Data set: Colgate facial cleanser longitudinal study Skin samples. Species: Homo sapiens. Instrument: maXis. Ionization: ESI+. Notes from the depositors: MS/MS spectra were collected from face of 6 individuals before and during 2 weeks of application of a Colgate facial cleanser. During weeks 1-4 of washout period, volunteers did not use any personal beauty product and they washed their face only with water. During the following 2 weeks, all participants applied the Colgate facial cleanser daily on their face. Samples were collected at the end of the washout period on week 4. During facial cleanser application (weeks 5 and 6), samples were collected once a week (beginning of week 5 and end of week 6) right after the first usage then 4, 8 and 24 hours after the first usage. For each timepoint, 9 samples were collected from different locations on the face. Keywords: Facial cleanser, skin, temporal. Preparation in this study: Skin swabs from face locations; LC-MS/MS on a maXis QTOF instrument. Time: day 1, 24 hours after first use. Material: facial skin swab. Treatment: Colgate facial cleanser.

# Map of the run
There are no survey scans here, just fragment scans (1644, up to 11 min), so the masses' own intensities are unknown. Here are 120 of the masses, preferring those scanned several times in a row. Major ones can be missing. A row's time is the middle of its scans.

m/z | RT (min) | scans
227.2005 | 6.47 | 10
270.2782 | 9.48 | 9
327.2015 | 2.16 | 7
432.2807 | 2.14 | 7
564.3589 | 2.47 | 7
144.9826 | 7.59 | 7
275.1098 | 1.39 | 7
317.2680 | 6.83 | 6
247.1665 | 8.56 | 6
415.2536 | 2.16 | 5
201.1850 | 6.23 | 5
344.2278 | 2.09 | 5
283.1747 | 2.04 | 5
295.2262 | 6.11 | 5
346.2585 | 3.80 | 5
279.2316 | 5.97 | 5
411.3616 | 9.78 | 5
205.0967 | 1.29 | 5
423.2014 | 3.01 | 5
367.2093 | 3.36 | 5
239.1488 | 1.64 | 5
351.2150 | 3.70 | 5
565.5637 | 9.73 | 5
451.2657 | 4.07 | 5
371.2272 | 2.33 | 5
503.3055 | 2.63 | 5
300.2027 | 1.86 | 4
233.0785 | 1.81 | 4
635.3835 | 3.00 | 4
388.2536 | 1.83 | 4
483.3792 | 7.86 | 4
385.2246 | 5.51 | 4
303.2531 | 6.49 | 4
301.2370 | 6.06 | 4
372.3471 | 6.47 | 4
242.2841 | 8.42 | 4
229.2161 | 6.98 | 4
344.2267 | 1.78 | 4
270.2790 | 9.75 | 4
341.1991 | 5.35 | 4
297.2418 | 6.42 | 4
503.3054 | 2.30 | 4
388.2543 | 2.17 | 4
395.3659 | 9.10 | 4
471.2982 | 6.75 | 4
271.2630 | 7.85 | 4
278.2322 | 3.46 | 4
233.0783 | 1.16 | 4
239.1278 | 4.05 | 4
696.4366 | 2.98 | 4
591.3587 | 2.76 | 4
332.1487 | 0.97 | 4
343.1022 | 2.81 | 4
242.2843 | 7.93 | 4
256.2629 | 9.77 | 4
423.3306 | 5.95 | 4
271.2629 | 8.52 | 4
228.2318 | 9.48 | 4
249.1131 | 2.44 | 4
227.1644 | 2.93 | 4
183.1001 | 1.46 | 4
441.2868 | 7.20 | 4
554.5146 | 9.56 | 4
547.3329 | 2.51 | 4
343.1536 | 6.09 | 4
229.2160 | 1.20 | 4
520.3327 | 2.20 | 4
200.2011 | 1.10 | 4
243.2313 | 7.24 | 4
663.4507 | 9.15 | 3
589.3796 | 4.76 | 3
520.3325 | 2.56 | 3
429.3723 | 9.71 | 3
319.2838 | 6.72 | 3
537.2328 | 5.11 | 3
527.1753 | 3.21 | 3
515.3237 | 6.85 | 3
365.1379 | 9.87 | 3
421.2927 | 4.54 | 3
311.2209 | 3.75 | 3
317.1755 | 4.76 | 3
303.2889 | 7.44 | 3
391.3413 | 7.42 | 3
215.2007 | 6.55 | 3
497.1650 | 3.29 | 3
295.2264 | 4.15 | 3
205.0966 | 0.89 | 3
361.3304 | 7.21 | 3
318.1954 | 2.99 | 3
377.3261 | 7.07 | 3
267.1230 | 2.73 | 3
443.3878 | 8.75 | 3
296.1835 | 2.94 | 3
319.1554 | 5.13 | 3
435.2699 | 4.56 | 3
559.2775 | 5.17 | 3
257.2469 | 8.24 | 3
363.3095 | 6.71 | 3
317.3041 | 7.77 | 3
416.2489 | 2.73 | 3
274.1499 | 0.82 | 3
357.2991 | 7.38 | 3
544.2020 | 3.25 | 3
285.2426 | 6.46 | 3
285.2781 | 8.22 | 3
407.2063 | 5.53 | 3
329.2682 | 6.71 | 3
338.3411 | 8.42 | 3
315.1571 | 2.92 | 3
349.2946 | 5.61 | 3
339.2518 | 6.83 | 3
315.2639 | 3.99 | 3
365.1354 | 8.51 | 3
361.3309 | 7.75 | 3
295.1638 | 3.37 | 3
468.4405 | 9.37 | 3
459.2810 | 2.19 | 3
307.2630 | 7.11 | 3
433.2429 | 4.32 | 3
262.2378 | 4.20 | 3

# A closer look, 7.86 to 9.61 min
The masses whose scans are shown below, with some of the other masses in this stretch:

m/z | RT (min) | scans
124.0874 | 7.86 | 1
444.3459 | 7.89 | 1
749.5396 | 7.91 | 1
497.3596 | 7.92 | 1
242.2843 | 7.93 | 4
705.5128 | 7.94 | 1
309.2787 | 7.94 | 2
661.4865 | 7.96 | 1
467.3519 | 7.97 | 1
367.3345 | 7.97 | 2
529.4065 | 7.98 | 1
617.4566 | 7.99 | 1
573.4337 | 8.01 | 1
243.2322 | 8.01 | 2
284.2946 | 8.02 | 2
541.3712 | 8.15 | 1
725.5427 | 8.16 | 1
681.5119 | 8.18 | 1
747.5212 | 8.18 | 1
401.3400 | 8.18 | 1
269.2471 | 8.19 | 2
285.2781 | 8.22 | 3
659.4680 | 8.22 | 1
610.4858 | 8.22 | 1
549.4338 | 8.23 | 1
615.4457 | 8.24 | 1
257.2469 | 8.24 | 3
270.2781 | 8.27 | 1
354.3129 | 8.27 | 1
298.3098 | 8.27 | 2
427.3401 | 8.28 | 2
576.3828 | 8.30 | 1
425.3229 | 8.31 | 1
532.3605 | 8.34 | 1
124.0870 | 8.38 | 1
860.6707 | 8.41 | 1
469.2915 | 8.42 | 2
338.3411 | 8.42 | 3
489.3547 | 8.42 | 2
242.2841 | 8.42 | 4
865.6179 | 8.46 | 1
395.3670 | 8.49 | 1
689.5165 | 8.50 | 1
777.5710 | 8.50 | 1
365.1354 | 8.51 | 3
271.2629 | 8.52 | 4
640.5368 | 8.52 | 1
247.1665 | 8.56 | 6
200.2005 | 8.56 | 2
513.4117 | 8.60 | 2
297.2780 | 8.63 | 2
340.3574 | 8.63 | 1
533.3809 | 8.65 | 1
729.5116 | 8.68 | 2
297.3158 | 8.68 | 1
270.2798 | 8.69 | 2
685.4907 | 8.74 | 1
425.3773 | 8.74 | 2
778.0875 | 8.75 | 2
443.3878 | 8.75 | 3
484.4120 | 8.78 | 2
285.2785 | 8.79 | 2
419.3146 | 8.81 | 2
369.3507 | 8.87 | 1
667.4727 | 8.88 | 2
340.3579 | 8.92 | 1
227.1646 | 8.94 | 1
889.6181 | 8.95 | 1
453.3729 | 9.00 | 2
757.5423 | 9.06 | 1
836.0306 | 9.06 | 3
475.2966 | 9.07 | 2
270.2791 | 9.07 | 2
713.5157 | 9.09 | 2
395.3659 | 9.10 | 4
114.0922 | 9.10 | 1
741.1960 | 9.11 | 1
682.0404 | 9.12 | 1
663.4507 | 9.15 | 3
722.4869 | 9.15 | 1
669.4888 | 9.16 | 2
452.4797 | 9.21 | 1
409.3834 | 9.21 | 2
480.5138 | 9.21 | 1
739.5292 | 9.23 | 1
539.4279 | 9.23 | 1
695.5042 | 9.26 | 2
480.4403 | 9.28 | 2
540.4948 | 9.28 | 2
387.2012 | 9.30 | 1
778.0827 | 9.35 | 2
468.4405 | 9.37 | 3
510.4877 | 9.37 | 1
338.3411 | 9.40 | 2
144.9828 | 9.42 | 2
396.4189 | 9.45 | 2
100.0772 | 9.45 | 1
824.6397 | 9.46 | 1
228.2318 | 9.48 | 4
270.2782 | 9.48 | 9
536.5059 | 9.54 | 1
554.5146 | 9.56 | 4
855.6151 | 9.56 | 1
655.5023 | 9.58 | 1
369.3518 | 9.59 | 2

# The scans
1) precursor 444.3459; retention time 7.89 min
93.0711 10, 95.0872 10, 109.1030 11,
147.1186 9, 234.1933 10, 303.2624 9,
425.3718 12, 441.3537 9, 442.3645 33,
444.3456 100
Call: Tentative composition C28H46NO3+.

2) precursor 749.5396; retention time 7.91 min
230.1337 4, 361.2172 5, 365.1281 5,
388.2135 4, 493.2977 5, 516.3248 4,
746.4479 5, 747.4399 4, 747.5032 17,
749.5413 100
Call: Tentative composition C38H78NaO12+. Another ion of the same compound would help confirm this.

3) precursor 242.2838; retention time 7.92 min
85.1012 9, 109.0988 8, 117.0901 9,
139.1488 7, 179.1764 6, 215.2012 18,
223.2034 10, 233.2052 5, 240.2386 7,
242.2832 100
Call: Composition C16H36N+; not identified further.

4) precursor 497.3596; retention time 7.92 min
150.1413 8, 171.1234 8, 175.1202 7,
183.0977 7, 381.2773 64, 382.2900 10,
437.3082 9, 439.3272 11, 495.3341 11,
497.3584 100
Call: Composition C30H50NaO4+; not identified further. A better scan would help confirm this.

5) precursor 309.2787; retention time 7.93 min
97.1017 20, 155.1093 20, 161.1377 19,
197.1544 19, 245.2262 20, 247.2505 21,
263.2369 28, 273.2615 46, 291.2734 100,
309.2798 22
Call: Composition C20H37O2+; not identified further.

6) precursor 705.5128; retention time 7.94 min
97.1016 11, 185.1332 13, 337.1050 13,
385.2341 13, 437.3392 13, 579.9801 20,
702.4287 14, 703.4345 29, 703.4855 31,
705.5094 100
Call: Tentative composition C36H74NaO11+. Another ion of the same compound would help confirm this.

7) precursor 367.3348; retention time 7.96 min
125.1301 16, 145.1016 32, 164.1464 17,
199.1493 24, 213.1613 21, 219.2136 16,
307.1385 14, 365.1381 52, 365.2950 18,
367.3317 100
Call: By mass alone: 145.1016 C11H13+.

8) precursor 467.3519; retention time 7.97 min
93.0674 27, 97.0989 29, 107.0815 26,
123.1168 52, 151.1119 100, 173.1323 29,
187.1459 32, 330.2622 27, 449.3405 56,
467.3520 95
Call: Tentative composition C31H47O3+.

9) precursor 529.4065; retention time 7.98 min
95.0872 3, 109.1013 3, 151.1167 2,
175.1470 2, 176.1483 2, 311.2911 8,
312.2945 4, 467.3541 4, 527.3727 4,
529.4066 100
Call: Tentative composition C28H58NaO7+. Another ion of the same compound would help confirm this.

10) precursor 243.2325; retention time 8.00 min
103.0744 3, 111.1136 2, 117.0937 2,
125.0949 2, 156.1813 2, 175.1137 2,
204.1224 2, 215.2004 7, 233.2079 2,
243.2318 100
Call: [M+H]+ of C15H30O2; a weak lead is Ethyl tridecanoate, CCCCCCCCCCCCC(=O)OCC or something close to it.

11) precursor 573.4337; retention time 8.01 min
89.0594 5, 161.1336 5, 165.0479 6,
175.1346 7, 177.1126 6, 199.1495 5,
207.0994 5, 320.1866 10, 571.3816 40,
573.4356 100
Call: Tentative composition C30H62NaO8+. Another ion of the same compound would help confirm this.

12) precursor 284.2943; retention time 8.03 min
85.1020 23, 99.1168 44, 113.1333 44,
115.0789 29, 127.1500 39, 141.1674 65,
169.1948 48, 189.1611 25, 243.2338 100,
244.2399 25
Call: C18H38NO+; most likely C18H37NO as [M+H]+. No structure assigned. Much of the strong signal is not assigned to this ion.

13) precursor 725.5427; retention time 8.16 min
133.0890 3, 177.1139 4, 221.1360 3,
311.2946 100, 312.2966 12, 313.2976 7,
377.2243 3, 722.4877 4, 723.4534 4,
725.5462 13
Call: Tentative composition C38H77O12+. A better scan would help confirm this.
Possible structures for C38H76O12 [M+H]+ (probability):
0.13 CCCCCCCCCCCCCCCCCC(=O)OCCOCCOCCOCCOCCOCCOCCOCCOCCOCCO
0.87 none of these
Peak assignments:
311.2946 C20H39O2+
725.5462 C38H77O12+ precursor

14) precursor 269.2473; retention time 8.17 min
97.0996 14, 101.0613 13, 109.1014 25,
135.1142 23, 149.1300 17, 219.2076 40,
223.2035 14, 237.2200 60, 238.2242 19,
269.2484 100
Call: Composition C17H33O2+; not identified further. A better scan would help confirm this.

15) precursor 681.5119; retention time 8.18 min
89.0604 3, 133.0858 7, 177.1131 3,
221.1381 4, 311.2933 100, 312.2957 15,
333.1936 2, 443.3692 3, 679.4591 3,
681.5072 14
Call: [M+H]+ of C36H72O11; a weak lead is CCCCCCCCCCCCCCCCCC(=O)OCCOCCOCCOCCOCCOCCOCCOCCOCCO or something close to it. Class: Fatty Acyls.
Peak assignments:
133.0858 C6H13O3+
311.2933 C20H39O2+

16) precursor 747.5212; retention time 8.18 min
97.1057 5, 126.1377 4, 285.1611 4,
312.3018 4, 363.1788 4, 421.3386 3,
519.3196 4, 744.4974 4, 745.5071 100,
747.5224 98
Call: Tentative composition C38H76NaO12+. A better scan would help confirm this.

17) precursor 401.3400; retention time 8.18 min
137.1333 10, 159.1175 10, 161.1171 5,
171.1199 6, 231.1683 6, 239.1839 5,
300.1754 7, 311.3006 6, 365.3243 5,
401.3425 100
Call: Composition C27H45O2+; not identified further.

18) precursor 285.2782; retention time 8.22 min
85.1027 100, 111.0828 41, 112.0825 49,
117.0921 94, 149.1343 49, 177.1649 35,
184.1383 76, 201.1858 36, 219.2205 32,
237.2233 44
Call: C18H37O2+; most likely C18H36O2 as [M+H]+. No structure assigned. Class: Fatty Acyls.
Peak assignments:
85.1027 C6H13+
117.0921 C6H13O2+
149.1343 C11H17+
201.1858 C12H25O2+ (loss of C6H12)
237.2233 C16H29O+

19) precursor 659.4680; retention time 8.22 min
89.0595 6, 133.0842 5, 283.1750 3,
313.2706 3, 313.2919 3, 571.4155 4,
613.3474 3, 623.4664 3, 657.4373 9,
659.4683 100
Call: Tentative composition C34H68NaO10+. Another ion of the same compound would help confirm this.

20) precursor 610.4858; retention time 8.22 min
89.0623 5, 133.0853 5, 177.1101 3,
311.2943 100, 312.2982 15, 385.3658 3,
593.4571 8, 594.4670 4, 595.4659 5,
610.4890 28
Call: Composition C32H68NO9+; not identified further. Another ion of the same compound would help confirm this.
Peak assignments:
311.2943 C20H39O2+
610.4890 C32H68NO9+ precursor

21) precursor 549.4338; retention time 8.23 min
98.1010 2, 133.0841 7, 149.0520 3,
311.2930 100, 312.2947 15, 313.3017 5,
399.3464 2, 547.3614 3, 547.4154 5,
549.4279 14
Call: Tentative composition C30H61O8+. A better scan would help confirm this.

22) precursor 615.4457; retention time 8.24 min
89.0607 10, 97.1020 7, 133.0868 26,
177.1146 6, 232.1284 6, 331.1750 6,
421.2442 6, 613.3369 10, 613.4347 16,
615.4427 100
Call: By mass alone: 97.1020 C7H13+, 89.0607 C4H9O2+.

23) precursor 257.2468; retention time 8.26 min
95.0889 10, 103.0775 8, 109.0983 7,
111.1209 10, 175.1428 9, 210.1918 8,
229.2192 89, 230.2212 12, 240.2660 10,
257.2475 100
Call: Composition C16H33O2+; not identified further.

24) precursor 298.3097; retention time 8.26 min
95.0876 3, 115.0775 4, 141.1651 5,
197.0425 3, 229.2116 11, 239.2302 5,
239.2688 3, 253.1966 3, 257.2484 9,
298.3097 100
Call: Tentative composition C19H40NO+.

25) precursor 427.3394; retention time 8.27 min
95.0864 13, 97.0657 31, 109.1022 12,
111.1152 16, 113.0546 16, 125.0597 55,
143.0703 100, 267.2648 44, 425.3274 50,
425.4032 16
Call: Tentative composition C25H47O5+.
Peak assignments:
95.0864 C7H11+
97.0657 C6H9O+
109.1022 C8H13+
125.0597 C7H9O2+
143.0703 C7H11O3+

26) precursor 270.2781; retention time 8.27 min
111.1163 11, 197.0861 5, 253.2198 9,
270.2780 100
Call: Composition C17H36NO+; not identified further.

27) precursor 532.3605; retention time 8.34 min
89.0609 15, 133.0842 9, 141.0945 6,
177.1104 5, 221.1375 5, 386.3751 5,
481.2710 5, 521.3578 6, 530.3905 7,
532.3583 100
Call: By mass alone: 89.0609 C4H9O2+.

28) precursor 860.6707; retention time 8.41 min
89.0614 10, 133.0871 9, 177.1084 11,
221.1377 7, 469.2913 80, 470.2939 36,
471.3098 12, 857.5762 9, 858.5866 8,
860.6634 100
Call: By mass alone: 89.0614 C4H9O2+.

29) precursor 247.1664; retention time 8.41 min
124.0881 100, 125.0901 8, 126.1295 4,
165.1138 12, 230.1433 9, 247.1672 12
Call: Composition C12H19N6+; not identified further.
Peak assignments:
124.0881 C6H10N3+
165.1138 C8H13N4+ (loss of C4H6N2)
247.1672 C12H19N6+ precursor

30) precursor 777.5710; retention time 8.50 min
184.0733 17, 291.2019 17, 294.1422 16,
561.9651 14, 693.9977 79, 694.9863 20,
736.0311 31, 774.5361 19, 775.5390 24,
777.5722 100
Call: Tentative composition C40H82NaO12+. Another ion of the same compound would help confirm this. Much of the strong signal is not assigned to this ion.

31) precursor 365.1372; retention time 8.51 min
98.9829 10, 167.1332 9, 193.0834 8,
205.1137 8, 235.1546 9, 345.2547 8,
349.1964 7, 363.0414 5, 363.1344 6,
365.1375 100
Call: Tentative composition C20H22NaO5+. Another ion of the same compound would help confirm this.

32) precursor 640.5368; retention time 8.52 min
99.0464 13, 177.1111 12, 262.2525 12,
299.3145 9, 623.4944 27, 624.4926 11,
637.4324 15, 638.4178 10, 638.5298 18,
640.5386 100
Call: Tentative composition C34H74NO9+. A better scan would help confirm this.

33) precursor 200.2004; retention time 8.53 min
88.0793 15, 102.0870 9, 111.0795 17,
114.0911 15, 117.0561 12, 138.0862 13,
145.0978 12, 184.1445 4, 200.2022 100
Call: C12H26NO+; most likely C12H25NO as [M+H]+. No structure assigned.

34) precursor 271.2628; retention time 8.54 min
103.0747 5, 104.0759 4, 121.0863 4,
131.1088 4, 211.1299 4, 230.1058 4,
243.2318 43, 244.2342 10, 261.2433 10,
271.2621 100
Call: [M+H]+ of C17H34O2; a weak lead is Ethyl pentadecanoate, CCCCCCCCCCCCCCC(=O)OCC or something close to it. Class: Fatty Acyls. A better scan would help confirm this.
Peak assignments:
103.0747 C5H11O2+
243.2318 C15H31O2+ (loss of C2H4)
271.2621 C17H35O2+ precursor

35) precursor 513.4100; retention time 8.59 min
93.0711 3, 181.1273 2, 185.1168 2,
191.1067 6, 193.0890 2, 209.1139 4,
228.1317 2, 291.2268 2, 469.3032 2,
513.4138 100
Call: Tentative composition C28H58NaO6+. Another ion of the same compound would help confirm this.

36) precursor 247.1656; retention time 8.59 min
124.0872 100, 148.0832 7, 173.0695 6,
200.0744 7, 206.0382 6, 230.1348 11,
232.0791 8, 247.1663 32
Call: Tentative composition C12H19N6+. A better scan would help confirm this.
Peak assignments:
124.0872 C6H10N3+
247.1663 C12H19N6+ precursor

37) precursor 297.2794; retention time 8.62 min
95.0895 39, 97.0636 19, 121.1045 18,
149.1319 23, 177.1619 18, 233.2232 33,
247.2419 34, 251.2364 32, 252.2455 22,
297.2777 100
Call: Composition C19H37O2+; not identified further. A better scan would help confirm this.

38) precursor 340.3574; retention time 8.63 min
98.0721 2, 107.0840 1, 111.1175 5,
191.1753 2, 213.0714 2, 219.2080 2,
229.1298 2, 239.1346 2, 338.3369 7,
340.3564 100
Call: Tentative composition C22H46NO+. A better scan would help confirm this.

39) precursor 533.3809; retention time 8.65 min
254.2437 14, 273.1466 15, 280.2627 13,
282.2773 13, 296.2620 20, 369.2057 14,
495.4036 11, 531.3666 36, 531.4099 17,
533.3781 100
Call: No annotation.

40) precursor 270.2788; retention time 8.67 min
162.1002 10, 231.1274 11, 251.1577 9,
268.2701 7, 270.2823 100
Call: Tentative composition C17H36NO+.

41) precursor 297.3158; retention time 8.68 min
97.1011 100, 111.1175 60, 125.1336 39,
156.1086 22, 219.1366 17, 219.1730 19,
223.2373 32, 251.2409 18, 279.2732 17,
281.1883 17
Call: Tentative composition C20H41O+.

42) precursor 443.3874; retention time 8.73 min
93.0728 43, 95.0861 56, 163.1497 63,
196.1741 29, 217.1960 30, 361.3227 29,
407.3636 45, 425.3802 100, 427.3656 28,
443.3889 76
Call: Composition C30H51O2+; not identified further. Much of the strong signal is not assigned to this ion.

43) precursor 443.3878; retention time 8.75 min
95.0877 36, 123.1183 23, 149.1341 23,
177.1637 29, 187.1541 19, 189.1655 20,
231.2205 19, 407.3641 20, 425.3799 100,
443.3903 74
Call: Composition C30H51O2+; not identified further.
Peak assignments:
123.1183 C9H15+
149.1341 C11H17+
177.1637 C13H21+
189.1655 C14H21+
425.3799 C30H49O+ (loss of H2O)
443.3903 C30H51O2+ precursor

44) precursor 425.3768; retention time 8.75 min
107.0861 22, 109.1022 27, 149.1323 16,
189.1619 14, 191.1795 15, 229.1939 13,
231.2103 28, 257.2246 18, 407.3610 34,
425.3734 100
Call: By mass alone: 109.1022 C8H13+, 107.0861 C8H11+.

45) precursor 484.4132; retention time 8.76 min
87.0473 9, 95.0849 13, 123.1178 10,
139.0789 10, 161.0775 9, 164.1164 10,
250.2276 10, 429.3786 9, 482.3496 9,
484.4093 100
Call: By mass alone: 123.1178 C9H15+.

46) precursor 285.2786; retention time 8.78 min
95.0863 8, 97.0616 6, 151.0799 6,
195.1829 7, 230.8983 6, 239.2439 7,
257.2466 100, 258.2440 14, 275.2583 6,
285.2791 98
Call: Likely ethyl hexadecanoate, CCCCCCCCCCCCCCCC(=O)OCC or a close isomer (C18H36O2, [M+H]+). Class: Fatty Acyls.
Possible structures for C18H36O2 [M+H]+ (probability):
0.34 ethyl hexadecanoate, CCCCCCCCCCCCCCCC(=O)OCC
0.06 stearic acid, CCCCCCCCCCCCCCCCCC(=O)O
0.60 none of these
Peak assignments:
95.0863 C7H11+
257.2466 C16H33O2+ (loss of C2H4)
285.2791 C18H37O2+ precursor

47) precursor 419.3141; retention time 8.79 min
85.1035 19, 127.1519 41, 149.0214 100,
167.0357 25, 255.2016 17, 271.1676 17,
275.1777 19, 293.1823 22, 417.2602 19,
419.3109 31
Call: C26H43O4+; most likely C26H42O4 as [M+H]+. No structure assigned. Much of the strong signal is not assigned to this ion.

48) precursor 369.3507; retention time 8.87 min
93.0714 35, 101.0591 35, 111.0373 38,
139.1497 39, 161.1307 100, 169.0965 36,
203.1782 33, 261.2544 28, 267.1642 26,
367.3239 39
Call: By mass alone: 139.1497 C10H19+, 93.0714 C7H9+.

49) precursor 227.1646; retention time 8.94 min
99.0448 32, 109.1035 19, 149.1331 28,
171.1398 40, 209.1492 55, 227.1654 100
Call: Tentative composition C13H23O3+.
Possible structures for C13H22O3 [M+H]+ (probability):
0.16 CC1=C(C)C(=O)CC(C(C)C(O)C(C)C)O1
0.04 COC(=O)C1CC(C)(C)C2CCC(C)C12O
0.04 CC12CCC(O)C(C)(C)C13CCC(C2)OO3
0.76 none of these
Peak assignments:
99.0448 C5H7O2+
149.1331 C11H17+ (loss of C2H6O3)
171.1398 C10H19O2+ (loss of C3H4O)
227.1654 C13H23O3+ precursor

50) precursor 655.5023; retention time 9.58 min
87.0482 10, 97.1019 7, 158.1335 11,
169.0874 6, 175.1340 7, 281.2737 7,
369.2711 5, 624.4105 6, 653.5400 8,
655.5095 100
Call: By mass alone: 97.1019 C7H13+.

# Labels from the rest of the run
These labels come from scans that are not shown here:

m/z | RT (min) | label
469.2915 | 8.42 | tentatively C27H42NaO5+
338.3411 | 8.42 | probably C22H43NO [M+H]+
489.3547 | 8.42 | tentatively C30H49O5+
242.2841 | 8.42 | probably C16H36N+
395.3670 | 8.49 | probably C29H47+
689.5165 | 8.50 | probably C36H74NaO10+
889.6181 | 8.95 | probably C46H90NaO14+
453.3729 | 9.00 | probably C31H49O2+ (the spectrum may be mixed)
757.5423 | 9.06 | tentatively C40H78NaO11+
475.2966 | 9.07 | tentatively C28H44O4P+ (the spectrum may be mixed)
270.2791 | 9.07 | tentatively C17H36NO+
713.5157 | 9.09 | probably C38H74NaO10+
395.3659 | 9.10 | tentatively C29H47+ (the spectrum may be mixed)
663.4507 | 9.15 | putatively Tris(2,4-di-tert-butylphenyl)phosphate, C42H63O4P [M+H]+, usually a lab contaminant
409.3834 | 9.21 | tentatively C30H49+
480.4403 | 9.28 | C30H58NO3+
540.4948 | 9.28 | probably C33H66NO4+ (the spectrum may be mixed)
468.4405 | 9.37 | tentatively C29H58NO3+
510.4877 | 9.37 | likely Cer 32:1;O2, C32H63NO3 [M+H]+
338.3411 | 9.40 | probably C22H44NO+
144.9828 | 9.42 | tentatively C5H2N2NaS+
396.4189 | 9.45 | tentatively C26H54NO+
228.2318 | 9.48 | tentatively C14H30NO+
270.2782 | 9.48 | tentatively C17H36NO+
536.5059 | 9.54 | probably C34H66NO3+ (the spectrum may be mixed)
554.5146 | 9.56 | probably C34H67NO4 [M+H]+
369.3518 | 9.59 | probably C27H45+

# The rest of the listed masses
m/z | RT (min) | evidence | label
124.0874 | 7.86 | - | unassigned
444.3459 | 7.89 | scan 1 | tentatively C28H46NO3+
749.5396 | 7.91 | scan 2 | tentatively C38H78NaO12+, in a PEG-type series, so probably a contaminant
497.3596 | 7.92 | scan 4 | probably C30H50NaO4+
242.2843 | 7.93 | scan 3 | probably C16H36N+
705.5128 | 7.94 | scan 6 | tentatively C36H74NaO11+, in a PEG-type series, so probably a contaminant
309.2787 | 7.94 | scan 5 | probably C20H37O2+
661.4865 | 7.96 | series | likely a PEG-type polymer or detergent, one of a series with steps of C2H4O
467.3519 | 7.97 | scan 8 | tentatively C31H47O3+
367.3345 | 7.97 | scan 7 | unassigned
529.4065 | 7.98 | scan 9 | tentatively C28H58NaO7+, in a PEG-type series, so probably a contaminant
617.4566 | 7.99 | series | likely a PEG-type polymer or detergent, one of a series with steps of C2H4O
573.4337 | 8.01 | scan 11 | tentatively C30H62NaO8+, in a PEG-type series, so probably a contaminant
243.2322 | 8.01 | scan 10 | tentatively Ethyl tridecanoate or an isomer, C15H30O2 [M+H]+
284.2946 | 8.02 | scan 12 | probably C18H37NO [M+H]+ (the spectrum may be mixed)
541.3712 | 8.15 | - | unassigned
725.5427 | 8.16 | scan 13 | tentatively C38H77O12+
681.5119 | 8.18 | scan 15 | tentatively CCCCCCCCCCCCCCCCCC(=O)OCCOCCOCCOCCOCCOCCOCCOCCOCCO or an isomer, C36H72O11 [M+H]+, usually a lab contaminant
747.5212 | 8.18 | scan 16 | tentatively C38H76NaO12+
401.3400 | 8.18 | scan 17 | probably C27H45O2+
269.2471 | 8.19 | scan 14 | probably C17H33O2+
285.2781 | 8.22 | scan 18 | probably C18H36O2 [M+H]+
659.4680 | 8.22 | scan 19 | tentatively C34H68NaO10+
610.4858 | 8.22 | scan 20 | probably C32H68NO9+
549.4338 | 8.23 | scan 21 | tentatively C30H61O8+
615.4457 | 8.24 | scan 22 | unassigned
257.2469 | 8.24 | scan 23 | probably C16H33O2+
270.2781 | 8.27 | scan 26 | probably C17H36NO+
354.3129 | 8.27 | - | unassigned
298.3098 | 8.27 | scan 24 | tentatively C19H40NO+
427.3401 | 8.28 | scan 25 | tentatively C25H47O5+
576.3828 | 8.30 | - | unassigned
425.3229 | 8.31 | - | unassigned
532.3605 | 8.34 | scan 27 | unassigned
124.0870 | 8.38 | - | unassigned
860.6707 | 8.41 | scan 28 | unassigned
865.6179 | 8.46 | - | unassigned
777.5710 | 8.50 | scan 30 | tentatively C40H82NaO12+ (the spectrum may be mixed)
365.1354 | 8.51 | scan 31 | tentatively C20H22NaO5+
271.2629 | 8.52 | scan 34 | tentatively Ethyl pentadecanoate or an isomer, C17H34O2 [M+H]+
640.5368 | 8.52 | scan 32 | tentatively C34H74NO9+
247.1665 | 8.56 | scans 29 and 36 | C12H19N6+
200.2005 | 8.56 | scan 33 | probably C12H25NO [M+H]+
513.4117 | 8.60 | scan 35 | tentatively C28H58NaO6+
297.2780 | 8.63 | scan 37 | probably C19H37O2+
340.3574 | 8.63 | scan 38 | tentatively C22H46NO+
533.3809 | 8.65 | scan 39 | unassigned
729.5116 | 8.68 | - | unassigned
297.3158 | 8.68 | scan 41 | tentatively C20H41O+
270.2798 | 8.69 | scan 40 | tentatively C17H36NO+
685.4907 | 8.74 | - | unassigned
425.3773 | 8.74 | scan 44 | unassigned
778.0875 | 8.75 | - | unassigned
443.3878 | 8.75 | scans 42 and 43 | probably C30H51O2+ (the spectrum may be mixed)
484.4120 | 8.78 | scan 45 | unassigned
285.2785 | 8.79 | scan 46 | likely ethyl hexadecanoate or an isomer, C18H36O2 [M+H]+
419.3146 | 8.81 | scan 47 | probably C26H42O4 [M+H]+ (the spectrum may be mixed)
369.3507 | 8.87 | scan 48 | unassigned
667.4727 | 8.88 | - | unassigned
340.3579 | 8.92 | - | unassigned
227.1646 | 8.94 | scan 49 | tentatively C13H23O3+
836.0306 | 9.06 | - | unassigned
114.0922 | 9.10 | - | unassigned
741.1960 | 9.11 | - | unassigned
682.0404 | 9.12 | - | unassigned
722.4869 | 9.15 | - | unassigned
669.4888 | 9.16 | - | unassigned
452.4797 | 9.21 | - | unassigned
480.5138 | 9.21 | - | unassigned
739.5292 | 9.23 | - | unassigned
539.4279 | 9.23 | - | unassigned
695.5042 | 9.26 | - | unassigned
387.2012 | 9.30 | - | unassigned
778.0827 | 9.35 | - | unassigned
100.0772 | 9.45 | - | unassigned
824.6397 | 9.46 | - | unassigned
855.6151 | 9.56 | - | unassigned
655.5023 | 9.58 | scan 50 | unassigned